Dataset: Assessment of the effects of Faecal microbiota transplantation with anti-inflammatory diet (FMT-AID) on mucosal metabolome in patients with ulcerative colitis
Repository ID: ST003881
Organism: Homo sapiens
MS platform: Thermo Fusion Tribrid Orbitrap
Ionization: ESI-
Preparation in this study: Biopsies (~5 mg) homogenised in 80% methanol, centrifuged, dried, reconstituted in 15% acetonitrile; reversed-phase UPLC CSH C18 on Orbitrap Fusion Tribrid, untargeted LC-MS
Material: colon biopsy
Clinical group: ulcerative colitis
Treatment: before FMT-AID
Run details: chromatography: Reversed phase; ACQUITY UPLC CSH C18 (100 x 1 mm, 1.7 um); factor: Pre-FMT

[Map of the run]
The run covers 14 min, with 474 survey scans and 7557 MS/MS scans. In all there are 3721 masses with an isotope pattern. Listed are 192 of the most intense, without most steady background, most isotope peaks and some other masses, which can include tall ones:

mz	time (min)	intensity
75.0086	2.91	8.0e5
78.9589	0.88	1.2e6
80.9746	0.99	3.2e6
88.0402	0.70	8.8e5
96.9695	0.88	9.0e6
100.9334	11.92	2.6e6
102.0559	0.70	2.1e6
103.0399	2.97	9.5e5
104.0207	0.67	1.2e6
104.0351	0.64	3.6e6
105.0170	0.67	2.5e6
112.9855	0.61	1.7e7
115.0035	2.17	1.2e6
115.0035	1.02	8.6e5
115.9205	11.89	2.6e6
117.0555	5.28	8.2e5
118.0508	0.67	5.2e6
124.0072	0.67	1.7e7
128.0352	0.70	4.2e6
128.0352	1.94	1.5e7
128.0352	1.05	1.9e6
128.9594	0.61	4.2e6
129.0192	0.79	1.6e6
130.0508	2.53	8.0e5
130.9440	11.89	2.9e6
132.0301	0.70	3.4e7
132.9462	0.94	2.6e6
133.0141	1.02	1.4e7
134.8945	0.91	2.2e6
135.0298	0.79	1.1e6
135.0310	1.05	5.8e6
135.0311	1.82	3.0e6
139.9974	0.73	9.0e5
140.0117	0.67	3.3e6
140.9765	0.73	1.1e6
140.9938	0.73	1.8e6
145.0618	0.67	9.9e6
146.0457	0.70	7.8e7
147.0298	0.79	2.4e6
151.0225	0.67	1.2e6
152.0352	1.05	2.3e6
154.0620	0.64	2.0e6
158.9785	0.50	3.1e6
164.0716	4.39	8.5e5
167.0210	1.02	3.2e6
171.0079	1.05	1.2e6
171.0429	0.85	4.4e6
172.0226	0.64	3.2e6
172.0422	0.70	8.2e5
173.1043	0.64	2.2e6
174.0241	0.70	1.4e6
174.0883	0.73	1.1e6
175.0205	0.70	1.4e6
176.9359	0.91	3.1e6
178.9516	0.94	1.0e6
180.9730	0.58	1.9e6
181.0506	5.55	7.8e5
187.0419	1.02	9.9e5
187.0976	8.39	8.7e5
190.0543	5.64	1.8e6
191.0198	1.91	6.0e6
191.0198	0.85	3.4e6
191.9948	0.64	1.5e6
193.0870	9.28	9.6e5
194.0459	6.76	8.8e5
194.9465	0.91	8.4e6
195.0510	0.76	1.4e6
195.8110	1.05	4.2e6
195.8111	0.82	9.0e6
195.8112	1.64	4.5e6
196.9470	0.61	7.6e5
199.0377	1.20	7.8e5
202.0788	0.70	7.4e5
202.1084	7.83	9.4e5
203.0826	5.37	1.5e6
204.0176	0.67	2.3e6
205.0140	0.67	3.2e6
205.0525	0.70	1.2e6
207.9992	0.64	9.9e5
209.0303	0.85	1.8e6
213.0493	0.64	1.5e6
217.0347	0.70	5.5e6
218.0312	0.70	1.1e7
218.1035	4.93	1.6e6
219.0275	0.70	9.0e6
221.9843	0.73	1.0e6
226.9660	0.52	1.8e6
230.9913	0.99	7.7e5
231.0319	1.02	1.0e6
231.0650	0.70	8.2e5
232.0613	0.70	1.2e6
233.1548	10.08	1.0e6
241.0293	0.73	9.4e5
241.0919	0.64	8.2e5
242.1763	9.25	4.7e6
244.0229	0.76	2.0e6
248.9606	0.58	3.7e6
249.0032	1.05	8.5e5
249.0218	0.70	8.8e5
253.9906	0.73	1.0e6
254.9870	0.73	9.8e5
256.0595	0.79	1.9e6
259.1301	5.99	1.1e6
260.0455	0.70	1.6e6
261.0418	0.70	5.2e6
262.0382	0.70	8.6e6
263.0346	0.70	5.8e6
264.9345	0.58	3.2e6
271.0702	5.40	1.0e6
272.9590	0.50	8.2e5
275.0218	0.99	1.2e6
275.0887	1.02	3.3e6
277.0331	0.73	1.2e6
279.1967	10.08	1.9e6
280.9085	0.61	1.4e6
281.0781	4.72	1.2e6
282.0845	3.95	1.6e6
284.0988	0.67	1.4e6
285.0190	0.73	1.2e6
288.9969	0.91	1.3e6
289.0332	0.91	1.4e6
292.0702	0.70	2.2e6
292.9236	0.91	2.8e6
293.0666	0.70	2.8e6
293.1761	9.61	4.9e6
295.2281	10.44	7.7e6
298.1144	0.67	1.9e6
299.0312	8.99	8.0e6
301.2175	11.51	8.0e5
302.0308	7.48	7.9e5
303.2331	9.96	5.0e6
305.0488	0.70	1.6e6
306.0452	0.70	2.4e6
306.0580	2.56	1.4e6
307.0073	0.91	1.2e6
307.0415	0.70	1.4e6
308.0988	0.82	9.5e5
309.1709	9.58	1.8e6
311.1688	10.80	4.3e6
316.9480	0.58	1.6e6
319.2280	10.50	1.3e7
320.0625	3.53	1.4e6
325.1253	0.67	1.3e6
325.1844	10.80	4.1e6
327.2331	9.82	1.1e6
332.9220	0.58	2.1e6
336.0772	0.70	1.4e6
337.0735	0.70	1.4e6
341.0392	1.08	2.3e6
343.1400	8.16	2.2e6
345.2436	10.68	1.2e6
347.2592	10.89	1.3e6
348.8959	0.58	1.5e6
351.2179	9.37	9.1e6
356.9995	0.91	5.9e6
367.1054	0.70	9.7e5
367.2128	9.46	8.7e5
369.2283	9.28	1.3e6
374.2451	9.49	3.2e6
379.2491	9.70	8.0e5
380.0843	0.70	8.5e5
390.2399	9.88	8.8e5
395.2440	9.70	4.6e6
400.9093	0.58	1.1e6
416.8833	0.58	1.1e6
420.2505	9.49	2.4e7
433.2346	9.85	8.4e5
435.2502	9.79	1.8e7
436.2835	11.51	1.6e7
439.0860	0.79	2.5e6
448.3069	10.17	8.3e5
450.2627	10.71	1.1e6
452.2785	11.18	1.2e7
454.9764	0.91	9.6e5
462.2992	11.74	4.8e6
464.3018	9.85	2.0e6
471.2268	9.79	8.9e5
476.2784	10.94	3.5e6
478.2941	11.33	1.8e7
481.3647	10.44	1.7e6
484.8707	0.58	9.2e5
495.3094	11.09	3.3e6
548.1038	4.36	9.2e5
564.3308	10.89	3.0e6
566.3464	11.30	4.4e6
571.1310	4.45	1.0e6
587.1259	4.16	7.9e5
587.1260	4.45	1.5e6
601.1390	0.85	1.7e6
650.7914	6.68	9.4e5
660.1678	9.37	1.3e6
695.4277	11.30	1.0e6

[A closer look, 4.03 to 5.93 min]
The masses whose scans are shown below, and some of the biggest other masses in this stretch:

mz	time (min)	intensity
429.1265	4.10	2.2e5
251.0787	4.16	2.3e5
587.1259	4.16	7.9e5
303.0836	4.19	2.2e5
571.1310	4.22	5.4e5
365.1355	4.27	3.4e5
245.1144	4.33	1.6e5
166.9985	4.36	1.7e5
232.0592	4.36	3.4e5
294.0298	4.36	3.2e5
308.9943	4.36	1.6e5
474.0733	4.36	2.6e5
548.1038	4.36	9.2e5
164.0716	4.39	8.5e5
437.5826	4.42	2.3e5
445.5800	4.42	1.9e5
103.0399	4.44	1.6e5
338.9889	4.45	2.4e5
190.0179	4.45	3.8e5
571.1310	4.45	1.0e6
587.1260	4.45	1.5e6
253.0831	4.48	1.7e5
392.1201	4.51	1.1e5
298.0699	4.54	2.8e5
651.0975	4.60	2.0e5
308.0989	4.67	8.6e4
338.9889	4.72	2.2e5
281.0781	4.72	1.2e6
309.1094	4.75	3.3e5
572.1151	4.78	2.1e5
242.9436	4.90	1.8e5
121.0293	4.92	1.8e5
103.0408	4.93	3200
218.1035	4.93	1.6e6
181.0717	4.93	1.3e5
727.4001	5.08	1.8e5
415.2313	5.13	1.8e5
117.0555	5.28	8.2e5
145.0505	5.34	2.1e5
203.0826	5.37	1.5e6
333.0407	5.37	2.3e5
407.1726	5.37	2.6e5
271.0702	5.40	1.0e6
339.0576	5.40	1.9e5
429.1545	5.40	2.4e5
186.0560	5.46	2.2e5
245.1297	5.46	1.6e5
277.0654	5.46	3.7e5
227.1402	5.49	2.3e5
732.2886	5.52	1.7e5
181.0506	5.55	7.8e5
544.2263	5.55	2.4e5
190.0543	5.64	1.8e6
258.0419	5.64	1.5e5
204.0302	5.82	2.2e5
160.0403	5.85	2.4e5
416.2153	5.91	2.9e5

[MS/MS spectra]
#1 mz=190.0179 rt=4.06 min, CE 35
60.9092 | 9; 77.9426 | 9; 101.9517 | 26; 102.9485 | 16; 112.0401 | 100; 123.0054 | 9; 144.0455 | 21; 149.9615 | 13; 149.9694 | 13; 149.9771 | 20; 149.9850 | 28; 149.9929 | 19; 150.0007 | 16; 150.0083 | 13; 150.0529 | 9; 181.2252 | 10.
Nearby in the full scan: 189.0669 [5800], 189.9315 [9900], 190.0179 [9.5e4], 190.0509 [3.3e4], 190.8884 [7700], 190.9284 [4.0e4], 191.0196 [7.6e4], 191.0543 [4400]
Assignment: No formula scored well. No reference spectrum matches.

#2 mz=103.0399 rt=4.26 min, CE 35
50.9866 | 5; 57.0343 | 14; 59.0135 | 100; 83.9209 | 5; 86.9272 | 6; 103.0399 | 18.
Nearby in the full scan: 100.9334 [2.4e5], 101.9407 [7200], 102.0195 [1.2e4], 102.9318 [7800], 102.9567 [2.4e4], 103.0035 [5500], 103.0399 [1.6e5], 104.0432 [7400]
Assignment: Composition C4H7O3-; not identified further. Estimated probability 0.99.
Peak formulas, by exact mass:
- 57.0343 C3H5O- (CH2O2 lost)
- 59.0135 C2H3O2- (C2H4O lost)
- 103.0399 C4H7O3- (precursor)

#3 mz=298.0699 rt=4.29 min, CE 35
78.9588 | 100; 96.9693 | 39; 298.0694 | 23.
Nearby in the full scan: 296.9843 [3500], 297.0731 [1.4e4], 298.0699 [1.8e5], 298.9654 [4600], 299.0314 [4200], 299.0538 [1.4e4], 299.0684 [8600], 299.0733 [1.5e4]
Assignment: Composition C9H17NO8P-; not identified further. Estimated probability 1.00.
Peak formulas, by exact mass:
- 78.9588 O3P-
- 96.9693 H2O4P-
- 298.0694 C9H17NO8P- (precursor)

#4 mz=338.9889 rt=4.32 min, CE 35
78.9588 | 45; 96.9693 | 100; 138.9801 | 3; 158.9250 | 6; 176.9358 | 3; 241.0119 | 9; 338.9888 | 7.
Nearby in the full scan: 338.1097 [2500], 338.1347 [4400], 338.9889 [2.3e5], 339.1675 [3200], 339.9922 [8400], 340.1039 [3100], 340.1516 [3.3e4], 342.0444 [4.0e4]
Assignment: Ion C6H13O12P2-, likely [M-H]- of C6H14O12P2; structure open. Estimated probability 0.99. Class: Organooxygen compounds.
Peak formulas, by exact mass:
- 78.9588 O3P-
- 96.9693 H2O4P-
- 241.0119 C6H10O8P- (H3PO4 lost)
- 338.9888 C6H13O12P2- (precursor)

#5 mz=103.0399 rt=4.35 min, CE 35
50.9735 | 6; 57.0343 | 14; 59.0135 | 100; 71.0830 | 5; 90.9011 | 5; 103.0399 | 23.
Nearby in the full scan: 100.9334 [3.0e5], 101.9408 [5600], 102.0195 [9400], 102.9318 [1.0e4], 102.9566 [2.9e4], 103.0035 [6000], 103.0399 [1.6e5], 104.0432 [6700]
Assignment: Composition C4H7O3-; not identified further. Estimated probability 0.99.
Peak formulas, by exact mass:
- 57.0343 C3H5O- (CH2O2 lost)
- 59.0135 C2H3O2- (C2H4O lost)
- 103.0399 C4H7O3- (precursor)

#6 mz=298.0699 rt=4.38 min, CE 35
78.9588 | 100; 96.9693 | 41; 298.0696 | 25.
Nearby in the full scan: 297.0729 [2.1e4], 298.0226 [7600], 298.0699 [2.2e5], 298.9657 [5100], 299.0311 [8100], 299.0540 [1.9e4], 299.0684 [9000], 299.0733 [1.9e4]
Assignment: Composition C9H17NO8P-; not identified further. Estimated probability 1.00.
Peak formulas, by exact mass:
- 78.9588 O3P-
- 96.9693 H2O4P-
- 298.0696 C9H17NO8P- (precursor)

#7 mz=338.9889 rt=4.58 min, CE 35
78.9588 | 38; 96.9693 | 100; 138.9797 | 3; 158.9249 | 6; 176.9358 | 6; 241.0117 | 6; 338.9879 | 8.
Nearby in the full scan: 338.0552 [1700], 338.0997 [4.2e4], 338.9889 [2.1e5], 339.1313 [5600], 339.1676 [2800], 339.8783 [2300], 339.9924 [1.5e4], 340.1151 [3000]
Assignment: Ion C6H13O12P2-, likely [M-H]- of C6H14O12P2; structure open. Estimated probability 0.99. Class: Organooxygen compounds.
Peak formulas, by exact mass:
- 78.9588 O3P-
- 96.9693 H2O4P-
- 241.0117 C6H10O8P- (H3PO4 lost)
- 338.9879 C6H13O12P2- (precursor)

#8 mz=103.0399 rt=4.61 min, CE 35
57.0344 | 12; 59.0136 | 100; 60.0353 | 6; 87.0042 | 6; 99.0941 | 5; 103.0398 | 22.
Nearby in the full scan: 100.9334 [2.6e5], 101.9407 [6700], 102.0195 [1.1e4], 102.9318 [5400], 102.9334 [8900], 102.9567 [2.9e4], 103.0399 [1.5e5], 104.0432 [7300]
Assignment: Composition C4H7O3-; not identified further. Estimated probability 0.99.
Peak formulas, by exact mass:
- 57.0344 C3H5O- (CH2O2 lost)
- 59.0136 C2H3O2- (C2H4O lost)
- 103.0398 C4H7O3- (precursor)

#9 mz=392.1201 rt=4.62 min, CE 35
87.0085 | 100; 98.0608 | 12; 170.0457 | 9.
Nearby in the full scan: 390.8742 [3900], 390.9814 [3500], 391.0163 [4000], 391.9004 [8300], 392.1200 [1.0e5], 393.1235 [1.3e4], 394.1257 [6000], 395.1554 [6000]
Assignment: Ion C15H22NO11-, likely [M-H]- of C15H23NO11; structure open. Estimated probability 0.92. Class: Organooxygen compounds.
Structure candidates for C15H23NO11 [M-H]-, most likely first:
- CC(=O)NC1C(O)CC(O)(C(=O)O)OC1C(O)C(COC(C)=O)OC(C)=O: 18%
- CC(=O)NC1C(O)CC(O)(C(=O)O)OC1C(OC(C)=O)C(O)COC(C)=O: 12%
- CC(=O)NC(C(O)CC(=O)C(=O)O)C(O)C(OC(C)=O)C(O)COC(C)=O: 3%
- none of these: 67%
Peak formulas, by exact mass:
- 87.0085 C3H3O3-
- 98.0608 C5H8NO-
- 170.0457 C7H8NO4-

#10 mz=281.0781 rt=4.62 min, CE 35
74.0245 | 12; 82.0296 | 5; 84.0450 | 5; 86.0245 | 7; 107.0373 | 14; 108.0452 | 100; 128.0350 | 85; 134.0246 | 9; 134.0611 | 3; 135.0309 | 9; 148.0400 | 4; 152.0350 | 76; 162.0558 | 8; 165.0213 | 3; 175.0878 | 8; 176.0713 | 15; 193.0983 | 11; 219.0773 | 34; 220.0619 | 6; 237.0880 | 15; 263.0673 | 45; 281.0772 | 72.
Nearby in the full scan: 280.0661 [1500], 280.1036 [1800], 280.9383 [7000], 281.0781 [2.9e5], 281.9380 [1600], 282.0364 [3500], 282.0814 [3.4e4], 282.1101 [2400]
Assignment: Composition C12H13N2O6-; not identified further. Estimated probability 1.00. Class: Carboxylic acids and derivatives.
Peak formulas, by exact mass:
- 74.0245 C2H4NO2-
- 82.0296 C4H4NO-
- 84.0450 C4H6NO-
- 86.0245 C3H4NO2-
- 107.0373 C6H5NO-•
- 108.0452 C6H6NO-
- 128.0350 C5H6NO3-
- 134.0246 C7H4NO2-
- 148.0400 C8H6NO2-
- 152.0350 C7H6NO3-
- 162.0558 C9H8NO2-
- 175.0878 C10H11N2O-
- 176.0713 C10H10NO2-
- 193.0983 C10H13N2O2- (C2O4 lost)
- 219.0773 C11H11N2O3- (CH2O3 lost)
- 220.0619 C11H10NO4- (CH3NO2 lost)
- 237.0880 C11H13N2O4- (CO2 lost)
- 263.0673 C12H11N2O5- (H2O lost)
- 281.0772 C12H13N2O6- (precursor)

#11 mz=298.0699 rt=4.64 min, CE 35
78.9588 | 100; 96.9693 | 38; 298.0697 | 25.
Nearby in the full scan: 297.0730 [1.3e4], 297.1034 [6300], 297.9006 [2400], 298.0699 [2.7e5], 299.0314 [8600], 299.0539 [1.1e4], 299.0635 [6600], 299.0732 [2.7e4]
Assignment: Composition C9H17NO8P-; not identified further. Estimated probability 1.00.
Peak formulas, by exact mass:
- 78.9588 O3P-
- 96.9693 H2O4P-
- 298.0697 C9H17NO8P- (precursor)

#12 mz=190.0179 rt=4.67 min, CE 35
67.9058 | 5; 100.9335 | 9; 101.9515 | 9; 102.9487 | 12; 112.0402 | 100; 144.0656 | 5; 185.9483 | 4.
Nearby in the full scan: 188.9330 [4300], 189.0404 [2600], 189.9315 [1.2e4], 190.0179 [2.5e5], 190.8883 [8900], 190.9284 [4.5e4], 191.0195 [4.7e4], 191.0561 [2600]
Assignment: Ion C6H8NO4S-, likely [M-H]- of C6H9NO4S; structure open. Estimated probability 0.97. Class: Carboxylic acids and derivatives.
Structure candidates for C6H9NO4S [M-H]-, most likely first:
- 2-methyl-1,3-thiazolidine-2,4-dicarboxylic acid, CC1(C(=O)O)NC(C(=O)O)CS1: 14%
- 2-(2-oxopropanoylamino)-3-sulfanylpropanoic acid, CC(=O)C(=O)NC(CS)C(=O)O (in silico): 4%
- none of these: 82%
Peak formulas, by exact mass:
- 112.0402 C5H6NO2- (CH2O2S lost)

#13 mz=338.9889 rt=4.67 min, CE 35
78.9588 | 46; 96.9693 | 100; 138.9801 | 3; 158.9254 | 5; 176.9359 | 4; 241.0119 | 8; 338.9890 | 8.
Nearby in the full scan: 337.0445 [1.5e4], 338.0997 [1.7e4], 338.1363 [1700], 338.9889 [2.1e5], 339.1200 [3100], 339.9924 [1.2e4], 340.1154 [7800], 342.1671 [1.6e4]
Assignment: Ion C6H13O12P2-, likely [M-H]- of C6H14O12P2; structure open. Estimated probability 0.99. Class: Organooxygen compounds.
Peak formulas, by exact mass:
- 78.9588 O3P-
- 96.9693 H2O4P-
- 241.0119 C6H10O8P- (H3PO4 lost)
- 338.9890 C6H13O12P2- (precursor)

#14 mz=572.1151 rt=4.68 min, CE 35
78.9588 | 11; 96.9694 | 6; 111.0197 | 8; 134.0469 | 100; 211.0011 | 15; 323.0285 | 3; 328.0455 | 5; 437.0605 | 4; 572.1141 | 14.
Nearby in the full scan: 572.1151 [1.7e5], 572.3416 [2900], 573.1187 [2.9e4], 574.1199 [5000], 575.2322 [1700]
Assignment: Ion C19H23N7O12P-, likely [M-H]- of C19H24N7O12P; structure open. Estimated probability 0.99.
Structure candidates for C19H24N7O12P [M-H]-, most likely first:
- Nc1ncnc2c1ncn2C1OC(CO)C(OP(=O)(O)OCC2OC(n3ccc(=O)[nH]c3=O)C(O)C2O)C1O: 48%
- Uridylyladenosine, Nc1ncnc2c1ncn2C1OC(COP(=O)(O)OC2C(CO)OC(n3ccc(=O)[nH]c3=O)C2O)C(O)C1O: 15%
- Nc1ncnc2c1ncn2C1OC(CO)C(O)C1OP(=O)(O)OCC1OC(n2ccc(=O)[nH]c2=O)C(O)C1O: 7%
- Nc1ncnc2c1ncn2C1OC(COP(=O)(O)OC2C(O)C(CO)OC2n2ccc(O)nc2=O)C(O)C1O: 5%
- none of these: 25%
Peak formulas, by exact mass:
- 78.9588 O3P-
- 96.9694 H2O4P-
- 111.0197 C4H3N2O2-
- 134.0469 C5H4N5-
- 211.0011 C5H8O7P-
- 572.1141 C19H23N7O12P- (precursor)

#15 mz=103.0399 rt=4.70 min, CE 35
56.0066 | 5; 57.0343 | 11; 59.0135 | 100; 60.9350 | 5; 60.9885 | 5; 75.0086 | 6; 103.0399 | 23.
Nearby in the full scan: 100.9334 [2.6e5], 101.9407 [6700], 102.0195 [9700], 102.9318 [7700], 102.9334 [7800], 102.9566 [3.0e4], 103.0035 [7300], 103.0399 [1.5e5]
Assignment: Composition C4H7O3-; not identified further. Estimated probability 0.99.
Peak formulas, by exact mass:
- 57.0343 C3H5O- (CH2O2 lost)
- 59.0135 C2H3O2- (C2H4O lost)
- 75.0086 C2H3O3- (C2H4 lost)
- 103.0399 C4H7O3- (precursor)

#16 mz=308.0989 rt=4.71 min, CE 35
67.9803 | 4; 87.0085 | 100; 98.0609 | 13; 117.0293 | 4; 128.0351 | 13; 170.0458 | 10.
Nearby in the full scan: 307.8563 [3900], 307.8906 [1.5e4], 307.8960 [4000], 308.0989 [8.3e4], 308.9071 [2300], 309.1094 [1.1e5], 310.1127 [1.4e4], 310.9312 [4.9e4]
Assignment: Ion C11H18NO9-, likely [M-H]- of C11H19NO9; structure open. Estimated probability 0.99. Class: Organooxygen compounds.
Peak formulas, by exact mass:
- 87.0085 C3H3O3-
- 98.0609 C5H8NO-
- 128.0351 C5H6NO3-
- 170.0458 C7H8NO4-

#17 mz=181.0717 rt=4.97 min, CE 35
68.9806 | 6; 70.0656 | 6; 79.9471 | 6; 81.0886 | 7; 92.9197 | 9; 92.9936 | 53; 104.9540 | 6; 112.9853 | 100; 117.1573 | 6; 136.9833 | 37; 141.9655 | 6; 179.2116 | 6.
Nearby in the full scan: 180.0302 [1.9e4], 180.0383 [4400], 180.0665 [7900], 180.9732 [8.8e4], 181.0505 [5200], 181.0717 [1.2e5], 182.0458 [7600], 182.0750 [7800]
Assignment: Tentative composition C6H13O6-. Some main peaks are unassigned, so the spectrum may be mixed.

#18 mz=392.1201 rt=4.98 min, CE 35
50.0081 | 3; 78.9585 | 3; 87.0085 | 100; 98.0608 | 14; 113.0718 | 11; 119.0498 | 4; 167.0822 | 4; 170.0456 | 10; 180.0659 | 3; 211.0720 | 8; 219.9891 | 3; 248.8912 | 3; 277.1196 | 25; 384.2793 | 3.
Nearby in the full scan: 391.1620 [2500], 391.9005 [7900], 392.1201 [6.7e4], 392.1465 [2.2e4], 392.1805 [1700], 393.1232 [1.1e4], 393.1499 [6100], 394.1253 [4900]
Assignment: Ion C15H22NO11-, likely [M-H]- of C15H23NO11; structure open. Estimated probability 0.85. Class: Organooxygen compounds. A better scan would help confirm this.
Structure candidates for C15H23NO11 [M-H]-, most likely first:
- CC(=O)NC1C(O)CC(O)(C(=O)O)OC1C(O)C(COC(C)=O)OC(C)=O: 16%
- CC(=O)NC1C(O)CC(O)(C(=O)O)OC1C(OC(C)=O)C(O)COC(C)=O: 11%
- CC(=O)NC(C(O)CC(=O)C(=O)O)C(O)C(OC(C)=O)C(O)COC(C)=O: 3%
- none of these: 70%
Peak formulas, by exact mass:
- 87.0085 C3H3O3-
- 98.0608 C5H8NO-
- 119.0498 C8H7O-
- 170.0456 C7H8NO4-

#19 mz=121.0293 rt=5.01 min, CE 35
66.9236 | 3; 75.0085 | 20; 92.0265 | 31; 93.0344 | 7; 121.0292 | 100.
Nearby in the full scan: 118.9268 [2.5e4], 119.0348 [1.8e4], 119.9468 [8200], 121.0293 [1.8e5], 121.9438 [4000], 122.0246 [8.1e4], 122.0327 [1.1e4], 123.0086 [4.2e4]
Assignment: Tentatively 4-hydroxybenzaldehyde, O=Cc1ccc(O)cc1 or a related isomer (C7H6O2, [M-H]-). Estimated probability 0.64. Class: Organooxygen compounds.
Structure candidates for C7H6O2 [M-H]-, most likely first:
- 4-hydroxybenzaldehyde, O=Cc1ccc(O)cc1: 50%
- 3-Hydroxybenzaldehyde, O=Cc1cccc(O)c1: 18%
- 3-(hydroxymethylidene)cyclopenta-1,4-diene-1-carbaldehyde, O=CC1=CC(=CO)C=C1: 4%
- none of these: 28%
Peak formulas, by exact mass:
- 92.0265 C6H4O-•
- 93.0344 C6H5O- (CO lost)
- 121.0292 C7H5O2- (precursor)

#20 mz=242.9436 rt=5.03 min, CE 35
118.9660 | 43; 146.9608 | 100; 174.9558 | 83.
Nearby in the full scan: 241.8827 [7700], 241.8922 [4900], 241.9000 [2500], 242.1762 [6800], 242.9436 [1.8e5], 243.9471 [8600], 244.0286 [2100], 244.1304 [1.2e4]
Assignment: Likely inorganic or metal-containing ion. A better scan would help confirm this. Estimated probability 0.78.

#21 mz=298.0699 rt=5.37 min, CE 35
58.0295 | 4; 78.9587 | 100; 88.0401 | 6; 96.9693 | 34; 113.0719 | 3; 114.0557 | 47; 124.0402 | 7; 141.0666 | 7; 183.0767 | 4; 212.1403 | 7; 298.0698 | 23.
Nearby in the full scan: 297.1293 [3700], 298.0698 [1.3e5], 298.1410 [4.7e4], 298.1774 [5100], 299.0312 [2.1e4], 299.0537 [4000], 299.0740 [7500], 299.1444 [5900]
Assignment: [M-H]- of C9H18NO8P; best candidate, uncertain: O=C(O)C1CCCN1CC(O)C(O)COP(=O)(O)O. Estimated probability 0.58.
Structure candidates for C9H18NO8P [M-H]-, most likely first:
- O=C(O)C1CCCN1CC(O)C(O)COP(=O)(O)O: 58%
- Phosphopantothenic acid, CC(C)(COP(=O)(O)O)C(O)C(=O)NCCC(=O)O: 3%
- none of these: 39%
Peak formulas, by exact mass:
- 78.9587 O3P-
- 88.0401 C3H6NO2-
- 96.9693 H2O4P-
- 114.0557 C5H8NO2-
- 124.0402 C6H6NO2-
- 298.0698 C9H17NO8P- (precursor)

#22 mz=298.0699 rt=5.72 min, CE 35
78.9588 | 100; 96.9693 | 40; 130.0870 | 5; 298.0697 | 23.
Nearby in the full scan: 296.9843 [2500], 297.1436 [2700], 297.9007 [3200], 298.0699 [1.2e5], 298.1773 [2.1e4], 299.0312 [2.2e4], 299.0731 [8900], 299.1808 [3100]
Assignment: Composition C9H17NO8P-; not identified further. Estimated probability 1.00. Class: Carboxylic acids and derivatives.
Peak formulas, by exact mass:
- 78.9588 O3P-
- 96.9693 H2O4P-
- 130.0870 C6H12NO2-
- 298.0697 C9H17NO8P- (precursor)

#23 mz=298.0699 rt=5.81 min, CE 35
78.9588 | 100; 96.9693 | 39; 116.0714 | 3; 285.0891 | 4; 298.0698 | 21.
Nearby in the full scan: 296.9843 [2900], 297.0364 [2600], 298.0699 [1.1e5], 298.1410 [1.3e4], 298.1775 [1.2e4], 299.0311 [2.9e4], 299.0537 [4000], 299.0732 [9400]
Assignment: Composition C9H17NO8P-; not identified further. Estimated probability 1.00.
Peak formulas, by exact mass:
- 78.9588 O3P-
- 96.9693 H2O4P-
- 298.0698 C9H17NO8P- (precursor)

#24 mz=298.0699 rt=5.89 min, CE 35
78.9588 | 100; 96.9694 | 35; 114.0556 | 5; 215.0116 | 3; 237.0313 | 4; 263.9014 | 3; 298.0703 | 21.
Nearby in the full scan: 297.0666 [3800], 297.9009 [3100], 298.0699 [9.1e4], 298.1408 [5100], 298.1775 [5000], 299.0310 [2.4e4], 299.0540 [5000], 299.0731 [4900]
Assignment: Composition C9H17NO8P-; not identified further. Estimated probability 1.00. Class: Carboxylic acids and derivatives.
Peak formulas, by exact mass:
- 78.9588 O3P-
- 96.9694 H2O4P-
- 114.0556 C5H8NO2-
- 298.0703 C9H17NO8P- (precursor)

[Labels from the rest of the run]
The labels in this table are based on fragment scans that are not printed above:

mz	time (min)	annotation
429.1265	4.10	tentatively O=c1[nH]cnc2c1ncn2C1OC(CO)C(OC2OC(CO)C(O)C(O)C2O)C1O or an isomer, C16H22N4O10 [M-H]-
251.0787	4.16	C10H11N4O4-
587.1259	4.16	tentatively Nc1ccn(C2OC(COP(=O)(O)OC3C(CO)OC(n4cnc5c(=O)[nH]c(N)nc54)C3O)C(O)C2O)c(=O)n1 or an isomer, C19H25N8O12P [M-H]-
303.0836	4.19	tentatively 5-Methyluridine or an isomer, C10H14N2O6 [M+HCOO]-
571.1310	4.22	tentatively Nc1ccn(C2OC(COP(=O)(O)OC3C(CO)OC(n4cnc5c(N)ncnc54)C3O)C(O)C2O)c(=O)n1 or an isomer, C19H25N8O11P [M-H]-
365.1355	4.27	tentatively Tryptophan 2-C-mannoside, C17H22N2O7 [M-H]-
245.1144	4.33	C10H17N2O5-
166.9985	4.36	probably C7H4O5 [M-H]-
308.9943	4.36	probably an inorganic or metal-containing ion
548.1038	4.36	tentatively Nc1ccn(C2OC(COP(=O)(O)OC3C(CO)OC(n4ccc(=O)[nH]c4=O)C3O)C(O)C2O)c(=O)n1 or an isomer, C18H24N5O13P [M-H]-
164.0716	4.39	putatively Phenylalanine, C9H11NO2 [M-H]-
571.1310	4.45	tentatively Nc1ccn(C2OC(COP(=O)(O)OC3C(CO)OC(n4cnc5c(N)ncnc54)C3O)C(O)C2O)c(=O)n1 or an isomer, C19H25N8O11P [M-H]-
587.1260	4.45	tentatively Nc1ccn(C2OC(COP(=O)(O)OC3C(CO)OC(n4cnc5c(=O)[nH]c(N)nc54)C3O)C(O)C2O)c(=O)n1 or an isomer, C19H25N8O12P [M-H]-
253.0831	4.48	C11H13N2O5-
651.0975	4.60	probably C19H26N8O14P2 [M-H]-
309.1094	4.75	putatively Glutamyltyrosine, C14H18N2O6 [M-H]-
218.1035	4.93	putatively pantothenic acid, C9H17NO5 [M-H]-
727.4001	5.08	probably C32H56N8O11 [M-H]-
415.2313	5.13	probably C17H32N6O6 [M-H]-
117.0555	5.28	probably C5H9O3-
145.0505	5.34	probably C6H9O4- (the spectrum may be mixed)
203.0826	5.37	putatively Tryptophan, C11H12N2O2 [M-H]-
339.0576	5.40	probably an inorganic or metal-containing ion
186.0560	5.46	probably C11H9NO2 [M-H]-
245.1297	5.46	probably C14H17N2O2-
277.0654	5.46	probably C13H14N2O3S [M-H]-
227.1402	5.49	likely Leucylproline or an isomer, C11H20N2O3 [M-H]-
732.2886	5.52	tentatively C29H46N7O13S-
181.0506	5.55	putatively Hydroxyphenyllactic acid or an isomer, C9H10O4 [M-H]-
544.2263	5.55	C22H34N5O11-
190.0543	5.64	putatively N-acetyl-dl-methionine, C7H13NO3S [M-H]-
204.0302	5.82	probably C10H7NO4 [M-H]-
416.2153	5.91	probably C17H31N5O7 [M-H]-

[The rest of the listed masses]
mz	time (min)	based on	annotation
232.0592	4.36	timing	probably [M-H+HCOONa]- of the molecule that gives 164.0716 (putatively Phenylalanine)
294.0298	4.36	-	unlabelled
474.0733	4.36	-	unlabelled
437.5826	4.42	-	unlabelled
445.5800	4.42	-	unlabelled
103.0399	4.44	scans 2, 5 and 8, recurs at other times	C4H7O3- (perhaps background, or a peak's tail)
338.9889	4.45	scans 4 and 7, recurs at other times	probably C6H14O12P2 [M-H]- (perhaps background, or a peak's tail)
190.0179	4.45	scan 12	probably C6H9NO4S [M-H]-
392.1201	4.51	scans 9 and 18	probably C15H23NO11 [M-H]-
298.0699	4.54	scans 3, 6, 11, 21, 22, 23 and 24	tentatively O=C(O)C1CCCN1CC(O)C(O)COP(=O)(O)O, C9H18NO8P [M-H]-
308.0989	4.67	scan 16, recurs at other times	probably C11H19NO9 [M-H]- (perhaps background, or a peak's tail)
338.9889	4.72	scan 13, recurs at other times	probably C6H14O12P2 [M-H]- (perhaps background, or a peak's tail)
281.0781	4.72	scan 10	C12H13N2O6-
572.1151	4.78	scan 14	probably C19H24N7O12P [M-H]-
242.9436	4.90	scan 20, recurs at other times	probably an inorganic or metal-containing ion (perhaps background, or a peak's tail)
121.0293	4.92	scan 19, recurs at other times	tentatively 4-hydroxybenzaldehyde or an isomer, C7H6O2 [M-H]- (perhaps background, or a peak's tail)
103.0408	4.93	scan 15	C4H7O3-
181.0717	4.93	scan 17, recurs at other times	tentatively C6H13O6- (the spectrum may be mixed) (perhaps background, or a peak's tail)
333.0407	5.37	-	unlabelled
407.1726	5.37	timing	probably [2M-H]- of the molecule that gives 203.0826 (putatively Tryptophan)
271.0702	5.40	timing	probably [M-H+HCOONa]- of the molecule that gives 203.0826 (putatively Tryptophan)
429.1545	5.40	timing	probably [2M+Na-2H]- of the molecule that gives 203.0826 (putatively Tryptophan)
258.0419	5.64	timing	probably [M-H+HCOONa]- of the molecule that gives 190.0543 (putatively N-acetyl-dl-methionine)
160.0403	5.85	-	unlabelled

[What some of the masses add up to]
- At 4.39 min, 2 masses probably come from one molecule, putatively Phenylalanine (C9H11NO2): 164.0716 [M-H]- and 232.0592 [M-H+HCOONa]-.
- At 5.37 min, 4 masses probably come from one molecule, putatively Tryptophan (C11H12N2O2): 203.0826 [M-H]-, 271.0702 [M-H+HCOONa]-, 407.1726 [2M-H]- and 429.1545 [2M+Na-2H]-.
- At 5.64 min, 2 masses probably come from one molecule, putatively N-acetyl-dl-methionine (C7H13NO3S): 190.0543 [M-H]- and 258.0419 [M-H+HCOONa]-.